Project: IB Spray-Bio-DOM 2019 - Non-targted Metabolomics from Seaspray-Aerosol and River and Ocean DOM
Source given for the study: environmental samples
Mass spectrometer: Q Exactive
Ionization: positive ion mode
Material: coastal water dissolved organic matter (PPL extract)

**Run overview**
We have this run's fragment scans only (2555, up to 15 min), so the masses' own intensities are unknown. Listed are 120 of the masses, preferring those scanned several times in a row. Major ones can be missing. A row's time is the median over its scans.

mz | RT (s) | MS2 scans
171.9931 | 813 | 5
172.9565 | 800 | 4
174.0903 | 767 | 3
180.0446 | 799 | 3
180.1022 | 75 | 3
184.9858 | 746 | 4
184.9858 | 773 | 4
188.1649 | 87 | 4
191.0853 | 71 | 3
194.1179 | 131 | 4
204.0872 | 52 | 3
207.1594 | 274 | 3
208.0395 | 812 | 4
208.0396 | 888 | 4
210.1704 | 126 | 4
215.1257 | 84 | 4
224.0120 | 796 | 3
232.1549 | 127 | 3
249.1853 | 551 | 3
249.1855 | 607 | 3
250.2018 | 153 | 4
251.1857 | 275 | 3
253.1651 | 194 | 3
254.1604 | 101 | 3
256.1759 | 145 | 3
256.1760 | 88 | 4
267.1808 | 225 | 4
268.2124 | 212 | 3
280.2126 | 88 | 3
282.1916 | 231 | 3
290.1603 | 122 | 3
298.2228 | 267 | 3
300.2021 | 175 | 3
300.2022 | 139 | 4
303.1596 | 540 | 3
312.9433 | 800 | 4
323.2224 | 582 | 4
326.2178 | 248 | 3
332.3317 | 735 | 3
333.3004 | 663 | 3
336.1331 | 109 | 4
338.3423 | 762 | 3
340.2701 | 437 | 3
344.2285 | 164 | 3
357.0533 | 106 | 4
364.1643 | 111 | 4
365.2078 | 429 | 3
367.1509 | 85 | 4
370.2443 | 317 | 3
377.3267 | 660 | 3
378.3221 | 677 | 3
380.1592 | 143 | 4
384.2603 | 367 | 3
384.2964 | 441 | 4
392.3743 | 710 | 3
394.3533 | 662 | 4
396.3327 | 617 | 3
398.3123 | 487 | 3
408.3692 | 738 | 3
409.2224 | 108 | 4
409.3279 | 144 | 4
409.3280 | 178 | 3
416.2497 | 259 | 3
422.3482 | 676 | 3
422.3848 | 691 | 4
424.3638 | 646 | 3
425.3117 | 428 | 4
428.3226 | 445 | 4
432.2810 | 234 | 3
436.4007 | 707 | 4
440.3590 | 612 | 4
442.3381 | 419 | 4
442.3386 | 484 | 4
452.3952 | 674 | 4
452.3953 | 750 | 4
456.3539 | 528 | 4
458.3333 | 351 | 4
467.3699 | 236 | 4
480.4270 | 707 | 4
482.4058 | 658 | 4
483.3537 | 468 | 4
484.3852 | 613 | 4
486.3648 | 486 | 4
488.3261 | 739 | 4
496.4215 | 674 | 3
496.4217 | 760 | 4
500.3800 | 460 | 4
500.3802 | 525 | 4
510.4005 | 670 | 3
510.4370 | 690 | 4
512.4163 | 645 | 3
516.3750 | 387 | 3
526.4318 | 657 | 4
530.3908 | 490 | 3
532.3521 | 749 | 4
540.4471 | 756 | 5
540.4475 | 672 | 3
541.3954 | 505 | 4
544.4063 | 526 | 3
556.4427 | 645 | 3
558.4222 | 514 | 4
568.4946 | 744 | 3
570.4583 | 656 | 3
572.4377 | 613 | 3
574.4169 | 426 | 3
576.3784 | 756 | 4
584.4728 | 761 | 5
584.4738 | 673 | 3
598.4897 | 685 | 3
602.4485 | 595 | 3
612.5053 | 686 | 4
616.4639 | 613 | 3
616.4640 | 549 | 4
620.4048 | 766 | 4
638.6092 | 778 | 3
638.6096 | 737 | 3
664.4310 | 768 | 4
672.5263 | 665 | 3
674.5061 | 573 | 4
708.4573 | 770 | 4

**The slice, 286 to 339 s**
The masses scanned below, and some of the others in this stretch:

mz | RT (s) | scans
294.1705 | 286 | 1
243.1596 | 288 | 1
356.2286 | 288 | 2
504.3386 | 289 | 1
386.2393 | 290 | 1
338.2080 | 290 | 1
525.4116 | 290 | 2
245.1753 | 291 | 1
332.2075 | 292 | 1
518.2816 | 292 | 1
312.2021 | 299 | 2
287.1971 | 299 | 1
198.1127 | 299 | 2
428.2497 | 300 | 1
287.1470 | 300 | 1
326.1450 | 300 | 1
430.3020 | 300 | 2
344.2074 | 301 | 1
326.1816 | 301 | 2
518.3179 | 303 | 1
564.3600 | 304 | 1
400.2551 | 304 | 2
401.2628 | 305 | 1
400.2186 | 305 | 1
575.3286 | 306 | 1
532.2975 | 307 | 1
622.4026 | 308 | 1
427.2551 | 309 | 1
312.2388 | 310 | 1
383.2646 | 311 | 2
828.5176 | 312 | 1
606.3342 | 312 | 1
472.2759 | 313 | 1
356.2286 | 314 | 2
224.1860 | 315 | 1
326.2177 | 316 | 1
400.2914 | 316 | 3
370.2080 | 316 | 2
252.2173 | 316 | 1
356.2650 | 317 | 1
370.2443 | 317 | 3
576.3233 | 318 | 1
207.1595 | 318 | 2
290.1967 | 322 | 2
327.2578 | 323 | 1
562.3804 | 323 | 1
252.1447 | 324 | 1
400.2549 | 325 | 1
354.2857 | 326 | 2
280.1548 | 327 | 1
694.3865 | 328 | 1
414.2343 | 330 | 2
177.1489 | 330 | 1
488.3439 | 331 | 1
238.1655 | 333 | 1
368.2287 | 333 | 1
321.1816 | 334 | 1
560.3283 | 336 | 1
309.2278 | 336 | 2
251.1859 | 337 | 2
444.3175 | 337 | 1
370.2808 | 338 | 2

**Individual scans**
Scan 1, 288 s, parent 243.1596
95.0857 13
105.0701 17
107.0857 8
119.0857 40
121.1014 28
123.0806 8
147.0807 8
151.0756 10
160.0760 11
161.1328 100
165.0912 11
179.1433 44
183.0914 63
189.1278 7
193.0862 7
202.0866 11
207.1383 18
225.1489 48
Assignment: Likely formula C13H22O4 ([M+H]+, ion C13H23O4+). (p = 0.92).
Annotated peaks:
- 95.0857 C7H11+
- 105.0701 C8H9+
- 107.0857 C8H11+
- 119.0857 C9H11+
- 121.1014 C9H13+
- 123.0806 C8H11O+
- 147.0807 C10H11O+
- 161.1328 C12H17+
- 165.0912 C10H13O2+
- 179.1433 C12H19O+ (CH2O2 + H2O lost)
- 189.1278 C13H17O+ (3 H2O lost)
- 207.1383 C13H19O2+ (2 H2O lost)
- 225.1489 C13H21O3+ (H2O lost)

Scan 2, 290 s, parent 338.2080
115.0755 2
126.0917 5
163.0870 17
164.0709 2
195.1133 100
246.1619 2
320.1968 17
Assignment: Likely formula C17H27N3O4 ([M+H]+, ion C17H28N3O4+). (p = 0.74).
Annotated peaks:
- 126.0917 C7H12NO+
- 163.0870 C9H11N2O+
- 195.1133 C10H15N2O2+
- 320.1968 C17H26N3O3+ (H2O lost)

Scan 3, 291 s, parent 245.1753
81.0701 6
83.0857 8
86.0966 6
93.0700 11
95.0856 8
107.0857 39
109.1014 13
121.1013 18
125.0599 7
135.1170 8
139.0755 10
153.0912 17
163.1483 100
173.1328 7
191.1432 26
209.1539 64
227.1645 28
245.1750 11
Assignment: Level 3: related to the [M+H]+ ion of 3-hydroxylauric acid, CCCCCCCCCC(O)CC(=O)O, with +CO (+27.9949 Da). 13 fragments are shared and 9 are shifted. Formula C13H24O4, [M+H]+. The formula is firmer than the structure.
Annotated peaks:
- 81.0701 C6H9+
- 83.0857 C6H11+
- 93.0700 C7H9+
- 95.0856 C7H11+
- 107.0857 C8H11+
- 109.1014 C8H13+
- 121.1013 C9H13+
- 125.0599 C7H9O2+
- 135.1170 C10H15+
- 163.1483 C12H19+
- 191.1432 C13H19O+ (3 H2O lost)
- 209.1539 C13H21O2+ (2 H2O lost)
- 227.1645 C13H23O3+ (H2O lost)
- 245.1750 precursor

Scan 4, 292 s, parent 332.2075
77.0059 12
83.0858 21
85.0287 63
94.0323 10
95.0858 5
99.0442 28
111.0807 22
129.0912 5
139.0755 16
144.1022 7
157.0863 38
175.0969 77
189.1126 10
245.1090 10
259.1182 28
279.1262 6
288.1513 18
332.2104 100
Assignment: Lipid: CAR 9:1;O2 (C16H29NO6, [M+H]+).
Annotated peaks:
- 83.0858 C6H11+
- 85.0287 C4H5O2+
- 95.0858 C7H11+
- 99.0442 C5H7O2+
- 111.0807 C7H11O+
- 129.0912 C7H13O2+
- 139.0755 C8H11O2+
- 144.1022 C7H14NO2+
- 157.0863 C8H13O3+
- 175.0969 C8H15O4+
- 189.1126 C9H17O4+
- 259.1182 C12H19O6+ (C4H11N lost)
- 332.2104 precursor

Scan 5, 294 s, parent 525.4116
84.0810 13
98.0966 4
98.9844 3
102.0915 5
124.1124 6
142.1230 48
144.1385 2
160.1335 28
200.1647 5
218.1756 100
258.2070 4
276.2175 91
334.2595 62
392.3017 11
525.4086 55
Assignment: Likely formula C26H56N2O8 ([M+H]+, ion C26H57N2O8+). (p = 0.80).
Annotated peaks:
- 84.0810 C5H10N+
- 98.0966 C6H12N+
- 102.0915 C5H12NO+
- 124.1124 C8H14N+
- 142.1230 C8H16NO+
- 160.1335 C8H18NO2+
- 200.1647 C11H22NO2+
- 218.1756 C11H24NO3+
- 276.2175 C14H30NO4+
- 334.2595 C17H36NO5+
- 392.3017 C20H42NO6+
- 525.4086 precursor
Possible structures for C26H56N2O8 [M+H]+ (probability):
- CC(O)COC(C)CN(CCN(CC(C)OCC(C)O)CC(C)OCC(C)O)CC(C)OCC(C)O (0.48)
- CC(CO)OCC(C)N(CCN(CC(C)OC(C)CO)C(C)COC(C)CO)CC(C)OC(C)CO (0.04)
- other (0.48)

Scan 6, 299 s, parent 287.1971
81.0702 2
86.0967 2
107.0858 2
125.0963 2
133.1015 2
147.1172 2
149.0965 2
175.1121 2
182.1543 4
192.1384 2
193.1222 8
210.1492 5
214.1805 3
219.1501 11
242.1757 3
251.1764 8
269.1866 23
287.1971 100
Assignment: Ion formula probably C14H27N2O4+. (p = 0.82).
Annotated peaks:
- 81.0702 C6H9+
- 86.0967 C5H12N+
- 107.0858 C8H11+
- 125.0963 C8H13O+
- 147.1172 C11H15+
- 149.0965 C10H13O+
- 175.1121 C12H15O+
- 182.1543 C11H20NO+
- 192.1384 C12H18NO+
- 193.1222 C12H17O2+
- 210.1492 C12H20NO2+ (C2H7NO2 lost)
- 214.1805 C12H24NO2+ (C2H3NO2 lost)
- 219.1501 C13H19N2O+
- 242.1757 C13H24NO3+ (CH3NO lost)
- 251.1764 C14H23N2O2+ (2 H2O lost)
- 269.1866 C14H25N2O3+ (H2O lost)
- 287.1971 precursor

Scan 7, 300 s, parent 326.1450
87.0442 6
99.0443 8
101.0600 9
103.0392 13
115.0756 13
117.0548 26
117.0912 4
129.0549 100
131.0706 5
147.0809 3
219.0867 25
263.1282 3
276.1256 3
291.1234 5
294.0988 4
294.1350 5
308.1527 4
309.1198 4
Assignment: Likely formula C12H20O9 ([M+NH4]+, ion C12H24NO9+). (p = 0.97).
Annotated peaks:
- 87.0442 C4H7O2+
- 99.0443 C5H7O2+
- 101.0600 C5H9O2+
- 103.0392 C4H7O3+
- 115.0756 C6H11O2+
- 117.0548 C5H9O3+
- 129.0549 C6H9O3+
- 131.0706 C6H11O3+
- 219.0867 C9H15O6+
Possible structures for C12H20O9 [M+NH4]+ (probability):
- methyl 2-[2,3-bis(2-methoxy-2-oxoethoxy)propoxy]acetate, COC(=O)COCC(COCC(=O)OC)OCC(=O)OC (0.31)
- 2,3-bis(acetyloxymethoxy)propoxymethyl acetate, CC(=O)OCOCC(COCOC(C)=O)OCOC(C)=O (0.06)
- 2,3-bis(2-hydroxypropanoyloxy)propyl 2-hydroxypropanoate, CC(O)C(=O)OCC(COC(=O)C(C)O)OC(=O)C(C)O (0.04)
- other (0.59)

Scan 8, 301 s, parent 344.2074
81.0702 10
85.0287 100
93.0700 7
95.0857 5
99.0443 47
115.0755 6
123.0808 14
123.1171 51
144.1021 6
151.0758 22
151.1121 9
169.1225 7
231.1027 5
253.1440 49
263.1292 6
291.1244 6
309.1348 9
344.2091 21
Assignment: Fragments are those of a acylcarnitine. Mass fits CAR 10:2;O2, C17H29NO6, as [M+H]+.
Annotated peaks:
- 81.0702 C6H9+
- 85.0287 C4H5O2+
- 93.0700 C7H9+
- 95.0857 C7H11+
- 99.0443 C5H7O2+
- 115.0755 C6H11O2+
- 123.0808 C8H11O+
- 123.1171 C9H15+
- 144.1021 C7H14NO2+
- 151.0758 C9H11O2+
- 151.1121 C10H15O+
- 169.1225 C10H17O2+
- 231.1027 C14H15O3+
- 253.1440 C14H21O4+ (C3H9NO2 lost)
- 263.1292 C15H19O4+
- 344.2091 precursor

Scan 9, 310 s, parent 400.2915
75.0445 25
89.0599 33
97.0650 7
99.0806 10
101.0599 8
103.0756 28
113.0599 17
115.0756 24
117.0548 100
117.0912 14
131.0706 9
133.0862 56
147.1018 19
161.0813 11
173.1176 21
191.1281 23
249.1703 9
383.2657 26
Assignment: Likely formula C18H38O8 ([M+NH4]+, ion C18H42NO8+). (p = 0.94).
Annotated peaks:
- 75.0445 C3H7O2+
- 89.0599 C4H9O2+
- 97.0650 C6H9O+
- 99.0806 C6H11O+
- 101.0599 C5H9O2+
- 103.0756 C5H11O2+
- 113.0599 C6H9O2+
- 115.0756 C6H11O2+
- 117.0548 C5H9O3+
- 117.0912 C6H13O2+
- 131.0706 C6H11O3+
- 147.1018 C7H15O3+
- 161.0813 C7H13O4+
- 173.1176 C9H17O3+
- 191.1281 C9H19O4+
- 383.2657 C18H39O8+ (NH3 lost)

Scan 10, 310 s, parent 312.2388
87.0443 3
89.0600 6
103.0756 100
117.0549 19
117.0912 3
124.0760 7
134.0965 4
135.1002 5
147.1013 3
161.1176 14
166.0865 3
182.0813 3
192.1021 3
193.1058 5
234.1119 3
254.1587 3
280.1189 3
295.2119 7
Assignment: Likely formula C14H30O6 ([M+NH4]+, ion C14H34NO6+). (p = 0.97).
Annotated peaks:
- 89.0600 C4H9O2+
- 103.0756 C5H11O2+
- 117.0549 C5H9O3+
- 161.1176 C8H17O3+
- 295.2119 C14H31O6+ (NH3 lost)

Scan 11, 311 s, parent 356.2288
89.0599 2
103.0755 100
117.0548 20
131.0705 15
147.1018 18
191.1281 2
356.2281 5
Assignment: Likely formula C15H30O8 ([M+NH4]+, ion C15H34NO8+). (p = 0.97).
Annotated peaks:
- 103.0755 C5H11O2+
- 117.0548 C5H9O3+
- 131.0705 C6H11O3+
- 147.1018 C7H15O3+
- 356.2281 precursor
Possible structures (probability):
- COCCOCCOCCOCCOCCOCCC(=O)OC as [M+NH4]+ (0.09)
- COCCOCCOCCOCCOCCOCCOCCON as [M+H]+ (0.03)
- other (0.88)

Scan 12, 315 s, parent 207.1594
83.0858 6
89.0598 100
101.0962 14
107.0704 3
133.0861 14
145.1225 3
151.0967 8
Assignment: Composition C10H23O4+; not identified further. (p = 1.00). Likely class: Organooxygen compounds.
Annotated peaks:
- 83.0858 C6H11+
- 89.0598 C4H9O2+
- 101.0962 C6H13O+
- 151.0967 C6H15O4+ (C4H8 lost)

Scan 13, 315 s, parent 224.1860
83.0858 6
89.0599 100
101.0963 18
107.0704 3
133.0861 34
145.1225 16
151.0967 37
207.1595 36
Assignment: Best structure, with high confidence: Triethylene glycol monobutyl ether, CCCCOCCOCCOCCO (C10H22O4, [M+NH4]+). (p = 0.96).
Annotated peaks:
- 83.0858 C6H11+
- 89.0599 C4H9O2+ (piece *CCOCCO)
- 101.0963 C6H13O+ (piece *CCOCCCC)
- 145.1225 C8H17O2+ (piece *CCOCCOCCCC)
- 151.0967 C6H15O4+ (piece *OCCOCCOCCO)
- 207.1595 C10H23O4+ (NH3 lost)
Possible structures for C10H22O4 [M+NH4]+ (probability):
- Triethylene glycol monobutyl ether, CCCCOCCOCCOCCO (0.96)
- other (0.04)

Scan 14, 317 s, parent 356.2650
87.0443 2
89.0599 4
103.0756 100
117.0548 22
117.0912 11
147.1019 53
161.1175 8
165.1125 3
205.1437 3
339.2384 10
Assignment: Likely formula C16H34O7 ([M+NH4]+, ion C16H38NO7+). (p = 0.98). Likely class: Organooxygen compounds.
Annotated peaks:
- 89.0599 C4H9O2+
- 103.0756 C5H11O2+
- 117.0548 C5H9O3+
- 117.0912 C6H13O2+
- 147.1019 C7H15O3+
- 161.1175 C8H17O3+
- 339.2384 C16H35O7+ (NH3 lost)

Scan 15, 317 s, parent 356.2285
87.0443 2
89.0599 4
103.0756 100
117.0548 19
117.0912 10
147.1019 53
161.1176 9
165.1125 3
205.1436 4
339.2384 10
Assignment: Likely formula C15H30O8 ([M+NH4]+, ion C15H34NO8+). (p = 0.95). Likely class: Carboxylic acids and derivatives.
Annotated peaks:
- 89.0599 C4H9O2+
- 103.0756 C5H11O2+
- 117.0548 C5H9O3+
- 117.0912 C6H13O2+
- 147.1019 C7H15O3+
- 161.1176 C8H17O3+
Possible structures (probability):
- COCCOCCOCCOCCOCCOCCC(=O)OC as [M+NH4]+ (0.09)
- COCCOCCOCCOCCOCCOCCOCCON as [M+H]+ (0.03)
- other (0.88)

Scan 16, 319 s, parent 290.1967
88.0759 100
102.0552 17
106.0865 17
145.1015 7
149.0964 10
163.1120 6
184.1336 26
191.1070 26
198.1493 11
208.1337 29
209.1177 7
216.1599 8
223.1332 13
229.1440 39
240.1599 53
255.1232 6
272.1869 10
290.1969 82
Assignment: Likely formula C14H27NO5 ([M+H]+, ion C14H28NO5+). (p = 0.98).
Annotated peaks:
- 88.0759 C4H10NO+
- 102.0552 C4H8NO2+
- 106.0865 C4H12NO2+
- 145.1015 C11H13+
- 149.0964 C10H13O+
- 163.1120 C11H15O+
- 184.1336 C10H18NO2+
- 191.1070 C12H15O2+
- 198.1493 C11H20NO2+ (C3H8O3 lost)
- 208.1337 C12H18NO2+
- 209.1177 C12H17O3+
- 216.1599 C11H22NO3+ (C3H6O2 lost)
- 223.1332 C13H19O3+
- 229.1440 C12H21O4+ (C2H7NO lost)
- 240.1599 C13H22NO3+
- 272.1869 C14H26NO4+ (H2O lost)
- 290.1969 precursor
Possible structures for C14H27NO5 [M+H]+ (probability):
- O=C(O)CCCCCCCCC(=O)OCCNCCO (in silico) (0.07)
- 10-[bis(2-hydroxyethyl)amino]-10-oxodecanoic acid, O=C(O)CCCCCCCCC(=O)N(CCO)CCO (in silico) (0.05)
- other (0.88)

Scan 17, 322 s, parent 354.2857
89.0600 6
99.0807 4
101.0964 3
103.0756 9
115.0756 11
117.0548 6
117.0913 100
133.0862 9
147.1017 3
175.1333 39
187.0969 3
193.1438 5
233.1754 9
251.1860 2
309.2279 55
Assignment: Likely formula C17H36O6 ([M+NH4]+, ion C17H40NO6+). (p = 0.96). Likely class: Organooxygen compounds.
Annotated peaks:
- 89.0600 C4H9O2+
- 99.0807 C6H11O+
- 103.0756 C5H11O2+
- 115.0756 C6H11O2+
- 117.0548 C5H9O3+
- 117.0913 C6H13O2+
- 175.1333 C9H19O3+
- 193.1438 C9H21O4+
- 309.2279 C15H33O6+ (C2H7N lost)
Possible structures for C17H36O6 [M+NH4]+ (probability):
- CCOCC(C)OCC(C)OCC(C)OCC(C)OCC(C)O (0.43)
- CCOC(C)COC(C)COC(C)COC(C)COC(C)CO (0.11)
- CCOCCCOCCCOCCCOCCCOCCCO (in silico) (0.03)
- other (0.43)

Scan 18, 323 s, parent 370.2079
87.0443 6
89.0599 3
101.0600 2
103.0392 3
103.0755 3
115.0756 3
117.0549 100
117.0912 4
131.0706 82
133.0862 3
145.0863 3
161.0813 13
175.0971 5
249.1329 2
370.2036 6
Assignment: Likely formula C15H28O9 ([M+NH4]+, ion C15H32NO9+). (p = 0.98).
Annotated peaks:
- 87.0443 C4H7O2+
- 117.0549 C5H9O3+
- 131.0706 C6H11O3+
- 161.0813 C7H13O4+
- 175.0971 C8H15O4+
- 370.2036 precursor
Possible structures for C15H28O9 [M+NH4]+ (probability):
- COC(=O)CCOCCOCCOCCOCCOCCC(=O)O (0.17)
- CCOC(=O)COCCOCCOCCOCCOCC(=O)OC (in silico) (0.15)
- COC(=O)CCOCCOCCOCCOCCOCC(=O)OC (0.08)
- other (0.60)

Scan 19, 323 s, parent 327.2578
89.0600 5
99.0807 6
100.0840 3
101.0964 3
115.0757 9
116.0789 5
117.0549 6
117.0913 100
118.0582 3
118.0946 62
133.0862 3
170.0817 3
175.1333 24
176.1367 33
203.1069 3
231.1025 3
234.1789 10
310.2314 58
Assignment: Ion formula probably C15H36NO6+. The selected precursor is its M+1 isotope peak.

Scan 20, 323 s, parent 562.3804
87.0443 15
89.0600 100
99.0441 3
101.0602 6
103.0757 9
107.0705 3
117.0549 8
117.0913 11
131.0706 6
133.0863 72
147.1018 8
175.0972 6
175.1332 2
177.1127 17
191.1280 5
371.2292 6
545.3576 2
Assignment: Likely formula C25H52O12 ([M+NH4]+, ion C25H56NO12+). (p = 0.96).
Annotated peaks:
- 87.0443 C4H7O2+
- 89.0600 C4H9O2+
- 101.0602 C5H9O2+
- 103.0757 C5H11O2+
- 117.0549 C5H9O3+
- 117.0913 C6H13O2+
- 131.0706 C6H11O3+
- 147.1018 C7H15O3+
- 175.0972 C8H15O4+
- 177.1127 C8H17O4+
- 191.1280 C9H19O4+
- 371.2292 C16H35O9+
Possible structures for C25H52O12 [M+NH4]+ (probability):
- CC(C)OCCOCCOCCOCCOCCOCCOCCOCCOCCOCCOCCO (0.06)
- CCOCCOCCOCCOCCOCCOCCOCCOCCOCCOCCOCCOC (0.05)
- CC(COCCOCCOCCOCCOCCO)OCC(C)OCC(C)OCCOCCOCCO (in silico) (0.04)
- other (0.85)

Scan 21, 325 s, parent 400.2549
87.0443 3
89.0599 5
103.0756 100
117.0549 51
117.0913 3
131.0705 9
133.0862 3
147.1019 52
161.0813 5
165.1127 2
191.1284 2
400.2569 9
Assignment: Likely formula C17H34O9 ([M+NH4]+, ion C17H38NO9+). (p = 0.91).
Annotated peaks:
- 89.0599 C4H9O2+
- 103.0756 C5H11O2+
- 117.0549 C5H9O3+
- 131.0705 C6H11O3+
- 147.1019 C7H15O3+
- 161.0813 C7H13O4+
- 400.2569 precursor
Possible structures (probability):
- COCCOCCOCCOCCOCCOCCOCCC(=O)OC as [M+NH4]+ (0.18)
- CCOCCOCCOCCOCCOCCOCCOCC(=O)OC as [M+NH4]+ (0.06)
- COCCOCCOCCOCCOCCOCCOCCOCCON as [M+H]+ (0.05)
- other (0.71)

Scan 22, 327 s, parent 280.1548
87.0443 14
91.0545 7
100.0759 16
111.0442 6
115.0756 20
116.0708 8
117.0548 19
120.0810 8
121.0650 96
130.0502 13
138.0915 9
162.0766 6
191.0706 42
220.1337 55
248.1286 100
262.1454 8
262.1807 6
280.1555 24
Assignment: Composition C15H22NO4+; not identified further. (p = 1.00).
Annotated peaks:
- 87.0443 C4H7O2+
- 91.0545 C7H7+
- 100.0759 C5H10NO+
- 111.0442 C6H7O2+
- 115.0756 C6H11O2+
- 116.0708 C5H10NO2+
- 117.0548 C5H9O3+
- 120.0810 C8H10N+
- 121.0650 C8H9O+
- 130.0502 C5H8NO3+
- 138.0915 C8H12NO+
- 162.0766 C6H12NO4+
- 191.0706 C11H11O3+ (C4H11NO lost)
- 220.1337 C13H18NO2+ (C2H4O2 lost)
- 248.1286 C14H18NO3+ (CH4O lost)
- 280.1555 precursor

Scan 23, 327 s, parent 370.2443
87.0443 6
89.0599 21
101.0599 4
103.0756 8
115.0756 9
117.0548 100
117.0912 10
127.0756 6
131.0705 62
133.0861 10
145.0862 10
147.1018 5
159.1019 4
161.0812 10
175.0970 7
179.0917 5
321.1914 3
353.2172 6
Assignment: Likely formula C16H32O8 ([M+NH4]+, ion C16H36NO8+). (p = 0.97).
Annotated peaks:
- 87.0443 C4H7O2+
- 89.0599 C4H9O2+
- 103.0756 C5H11O2+
- 115.0756 C6H11O2+
- 117.0548 C5H9O3+
- 117.0912 C6H13O2+
- 127.0756 C7H11O2+
- 131.0705 C6H11O3+
- 145.0862 C7H13O3+
- 147.1018 C7H15O3+
- 161.0812 C7H13O4+
- 175.0970 C8H15O4+
- 179.0917 C7H15O5+
- 353.2172 C16H33O8+ (NH3 lost)

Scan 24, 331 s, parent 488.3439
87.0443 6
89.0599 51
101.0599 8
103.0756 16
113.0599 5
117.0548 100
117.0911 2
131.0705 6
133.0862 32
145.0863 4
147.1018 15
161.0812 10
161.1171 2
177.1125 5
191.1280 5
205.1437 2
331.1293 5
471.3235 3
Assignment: Likely formula C22H46O10 ([M+NH4]+, ion C22H50NO10+). (p = 0.96). Likely class: Organooxygen compounds.
Annotated peaks:
- 87.0443 C4H7O2+
- 89.0599 C4H9O2+
- 101.0599 C5H9O2+
- 103.0756 C5H11O2+
- 113.0599 C6H9O2+
- 117.0548 C5H9O3+
- 131.0705 C6H11O3+
- 145.0863 C7H13O3+
- 147.1018 C7H15O3+
- 161.0812 C7H13O4+
- 177.1125 C8H17O4+
- 191.1280 C9H19O4+
Possible structures for C22H46O10 [M+NH4]+ (probability):
- COCCOCCOCCOCCOCCOCCOCCOCCOCCOC(C)C (0.09)
- CCCOCCOCCOCCOCCOCCOCCOCCOCCOCCOC (0.08)
- other (0.83)

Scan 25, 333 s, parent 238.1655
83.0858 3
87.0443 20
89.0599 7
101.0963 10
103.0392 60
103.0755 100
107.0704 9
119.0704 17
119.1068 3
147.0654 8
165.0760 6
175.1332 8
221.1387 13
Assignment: Composition C10H24NO5+; not identified further. (p = 0.99).
Annotated peaks:
- 87.0443 C4H7O2+
- 89.0599 C4H9O2+
- 101.0963 C6H13O+
- 103.0392 C4H7O3+
- 103.0755 C5H11O2+
- 107.0704 C4H11O3+
- 119.0704 C5H11O3+
- 165.0760 C6H13O5+ (C4H11N lost)
- 175.1332 C9H19O3+ (CH5NO2 lost)
- 221.1387 C10H21O5+ (NH3 lost)

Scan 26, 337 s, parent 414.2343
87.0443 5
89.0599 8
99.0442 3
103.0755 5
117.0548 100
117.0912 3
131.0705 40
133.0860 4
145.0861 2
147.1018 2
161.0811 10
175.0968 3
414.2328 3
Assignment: Likely formula C17H32O10 ([M+NH4]+, ion C17H36NO10+). (p = 0.98).
Annotated peaks:
- 87.0443 C4H7O2+
- 89.0599 C4H9O2+
- 103.0755 C5H11O2+
- 117.0548 C5H9O3+
- 131.0705 C6H11O3+
- 161.0811 C7H13O4+
- 414.2328 precursor
Possible structures for C17H32O10 [M+NH4]+ (probability):
- CCOC(=O)COCCOCCOCCOCCOCCOCC(=O)OC (in silico) (0.16)
- COC(=O)CCOCCOCCOCCOCCOCCOCCC(=O)O (0.03)
- other (0.81)

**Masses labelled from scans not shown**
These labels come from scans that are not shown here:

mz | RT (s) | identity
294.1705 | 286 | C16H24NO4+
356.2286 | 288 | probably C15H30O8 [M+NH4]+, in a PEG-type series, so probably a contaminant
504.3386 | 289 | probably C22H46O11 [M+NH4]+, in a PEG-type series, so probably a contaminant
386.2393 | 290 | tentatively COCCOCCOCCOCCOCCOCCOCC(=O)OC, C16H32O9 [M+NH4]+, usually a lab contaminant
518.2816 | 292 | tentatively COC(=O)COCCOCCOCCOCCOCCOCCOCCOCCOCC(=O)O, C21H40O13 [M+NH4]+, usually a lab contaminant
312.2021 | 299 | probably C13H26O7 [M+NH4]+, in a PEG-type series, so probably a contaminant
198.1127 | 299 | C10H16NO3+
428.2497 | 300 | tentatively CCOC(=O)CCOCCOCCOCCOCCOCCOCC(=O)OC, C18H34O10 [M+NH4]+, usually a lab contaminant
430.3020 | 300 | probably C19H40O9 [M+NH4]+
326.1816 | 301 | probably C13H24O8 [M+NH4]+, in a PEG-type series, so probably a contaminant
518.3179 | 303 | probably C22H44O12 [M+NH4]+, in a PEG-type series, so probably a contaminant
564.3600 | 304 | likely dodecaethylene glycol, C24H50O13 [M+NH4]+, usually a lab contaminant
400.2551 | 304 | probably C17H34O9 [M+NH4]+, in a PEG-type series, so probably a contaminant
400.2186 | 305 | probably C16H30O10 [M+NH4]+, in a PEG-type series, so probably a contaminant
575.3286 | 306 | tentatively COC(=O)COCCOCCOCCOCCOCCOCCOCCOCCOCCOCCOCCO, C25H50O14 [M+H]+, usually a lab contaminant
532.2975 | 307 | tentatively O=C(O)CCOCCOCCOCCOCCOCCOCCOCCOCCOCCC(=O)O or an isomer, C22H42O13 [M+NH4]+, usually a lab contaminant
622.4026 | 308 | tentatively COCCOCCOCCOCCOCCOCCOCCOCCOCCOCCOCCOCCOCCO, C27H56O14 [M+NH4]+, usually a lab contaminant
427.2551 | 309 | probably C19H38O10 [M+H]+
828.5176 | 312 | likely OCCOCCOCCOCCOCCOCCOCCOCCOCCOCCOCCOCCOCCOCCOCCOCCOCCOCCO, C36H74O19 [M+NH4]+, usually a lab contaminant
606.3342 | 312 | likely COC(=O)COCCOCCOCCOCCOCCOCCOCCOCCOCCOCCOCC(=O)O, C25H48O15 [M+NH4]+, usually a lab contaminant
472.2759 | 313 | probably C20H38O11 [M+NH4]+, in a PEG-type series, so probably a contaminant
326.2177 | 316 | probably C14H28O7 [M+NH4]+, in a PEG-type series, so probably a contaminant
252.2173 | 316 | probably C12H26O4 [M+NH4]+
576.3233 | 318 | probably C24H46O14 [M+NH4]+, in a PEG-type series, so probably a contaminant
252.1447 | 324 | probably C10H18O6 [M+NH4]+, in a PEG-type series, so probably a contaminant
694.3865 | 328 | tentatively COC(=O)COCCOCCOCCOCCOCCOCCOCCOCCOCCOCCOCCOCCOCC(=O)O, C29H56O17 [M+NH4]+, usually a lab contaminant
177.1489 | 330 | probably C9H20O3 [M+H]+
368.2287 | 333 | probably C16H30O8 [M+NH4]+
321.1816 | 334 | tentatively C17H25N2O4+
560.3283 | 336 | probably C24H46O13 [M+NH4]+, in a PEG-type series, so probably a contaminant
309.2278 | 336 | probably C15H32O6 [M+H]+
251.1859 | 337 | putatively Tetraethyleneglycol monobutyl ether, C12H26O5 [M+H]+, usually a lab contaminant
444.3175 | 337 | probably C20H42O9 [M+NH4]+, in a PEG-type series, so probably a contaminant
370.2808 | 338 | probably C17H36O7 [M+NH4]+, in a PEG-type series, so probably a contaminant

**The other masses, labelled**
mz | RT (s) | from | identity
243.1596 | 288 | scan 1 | probably C13H22O4 [M+H]+
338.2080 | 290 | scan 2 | probably C17H27N3O4 [M+H]+
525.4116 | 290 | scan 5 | probably C26H56N2O8 [M+H]+
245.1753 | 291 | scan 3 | probably C13H24O4 [M+H]+
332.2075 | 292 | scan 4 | CAR 9:1;O2, C16H29NO6 [M+H]+
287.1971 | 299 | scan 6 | tentatively C14H27N2O4+
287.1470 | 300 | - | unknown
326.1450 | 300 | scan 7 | probably C12H20O9 [M+NH4]+
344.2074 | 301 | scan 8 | CAR 10:2;O2, C17H29NO6 [M+H]+
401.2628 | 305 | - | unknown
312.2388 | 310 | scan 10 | probably C14H30O6 [M+NH4]+, in a PEG-type series, so probably a contaminant
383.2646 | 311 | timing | probably [M+H]+ of the molecule that gives 400.2914 (C18H38O8), in a PEG-type series, so probably a contaminant
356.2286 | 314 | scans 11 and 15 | probably C15H30O8 [M+NH4]+, in a PEG-type series, so probably a contaminant
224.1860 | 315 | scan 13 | Triethylene glycol monobutyl ether, C10H22O4 [M+NH4]+, usually a lab contaminant
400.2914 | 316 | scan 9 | probably C18H38O8 [M+NH4]+, in a PEG-type series, so probably a contaminant
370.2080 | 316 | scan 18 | probably C15H28O9 [M+NH4]+, in a PEG-type series, so probably a contaminant
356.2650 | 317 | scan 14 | probably C16H34O7 [M+NH4]+, in a PEG-type series, so probably a contaminant
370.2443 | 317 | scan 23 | probably C16H32O8 [M+NH4]+, in a PEG-type series, so probably a contaminant
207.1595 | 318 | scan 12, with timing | probably [M+H]+ of the molecule that gives 224.1860 (Triethylene glycol monobutyl ether), usually a lab contaminant
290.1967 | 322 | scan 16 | probably C14H27NO5 [M+H]+
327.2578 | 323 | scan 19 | perhaps an isotope peak of C15H36NO6+
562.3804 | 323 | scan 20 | probably C25H52O12 [M+NH4]+
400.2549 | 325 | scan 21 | probably C17H34O9 [M+NH4]+, in a PEG-type series, so probably a contaminant
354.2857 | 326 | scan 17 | probably C17H36O6 [M+NH4]+
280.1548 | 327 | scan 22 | C15H22NO4+
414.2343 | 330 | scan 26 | probably C17H32O10 [M+NH4]+, in a PEG-type series, so probably a contaminant
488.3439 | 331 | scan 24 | probably C22H46O10 [M+NH4]+, in a PEG-type series, so probably a contaminant
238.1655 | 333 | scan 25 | C10H24NO5+, in a PEG-type series, so probably a contaminant

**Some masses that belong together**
- At 315 s, 2 masses probably come from one molecule, Triethylene glycol monobutyl ether (C10H22O4), usually a lab contaminant: 224.1860 [M+NH4]+ and 207.1595 [M+H]+.
- At 316 s, 2 masses probably come from one molecule, C18H38O8, in a PEG-type series, so probably a contaminant: 400.2914 [M+NH4]+ and 383.2646 [M+H]+.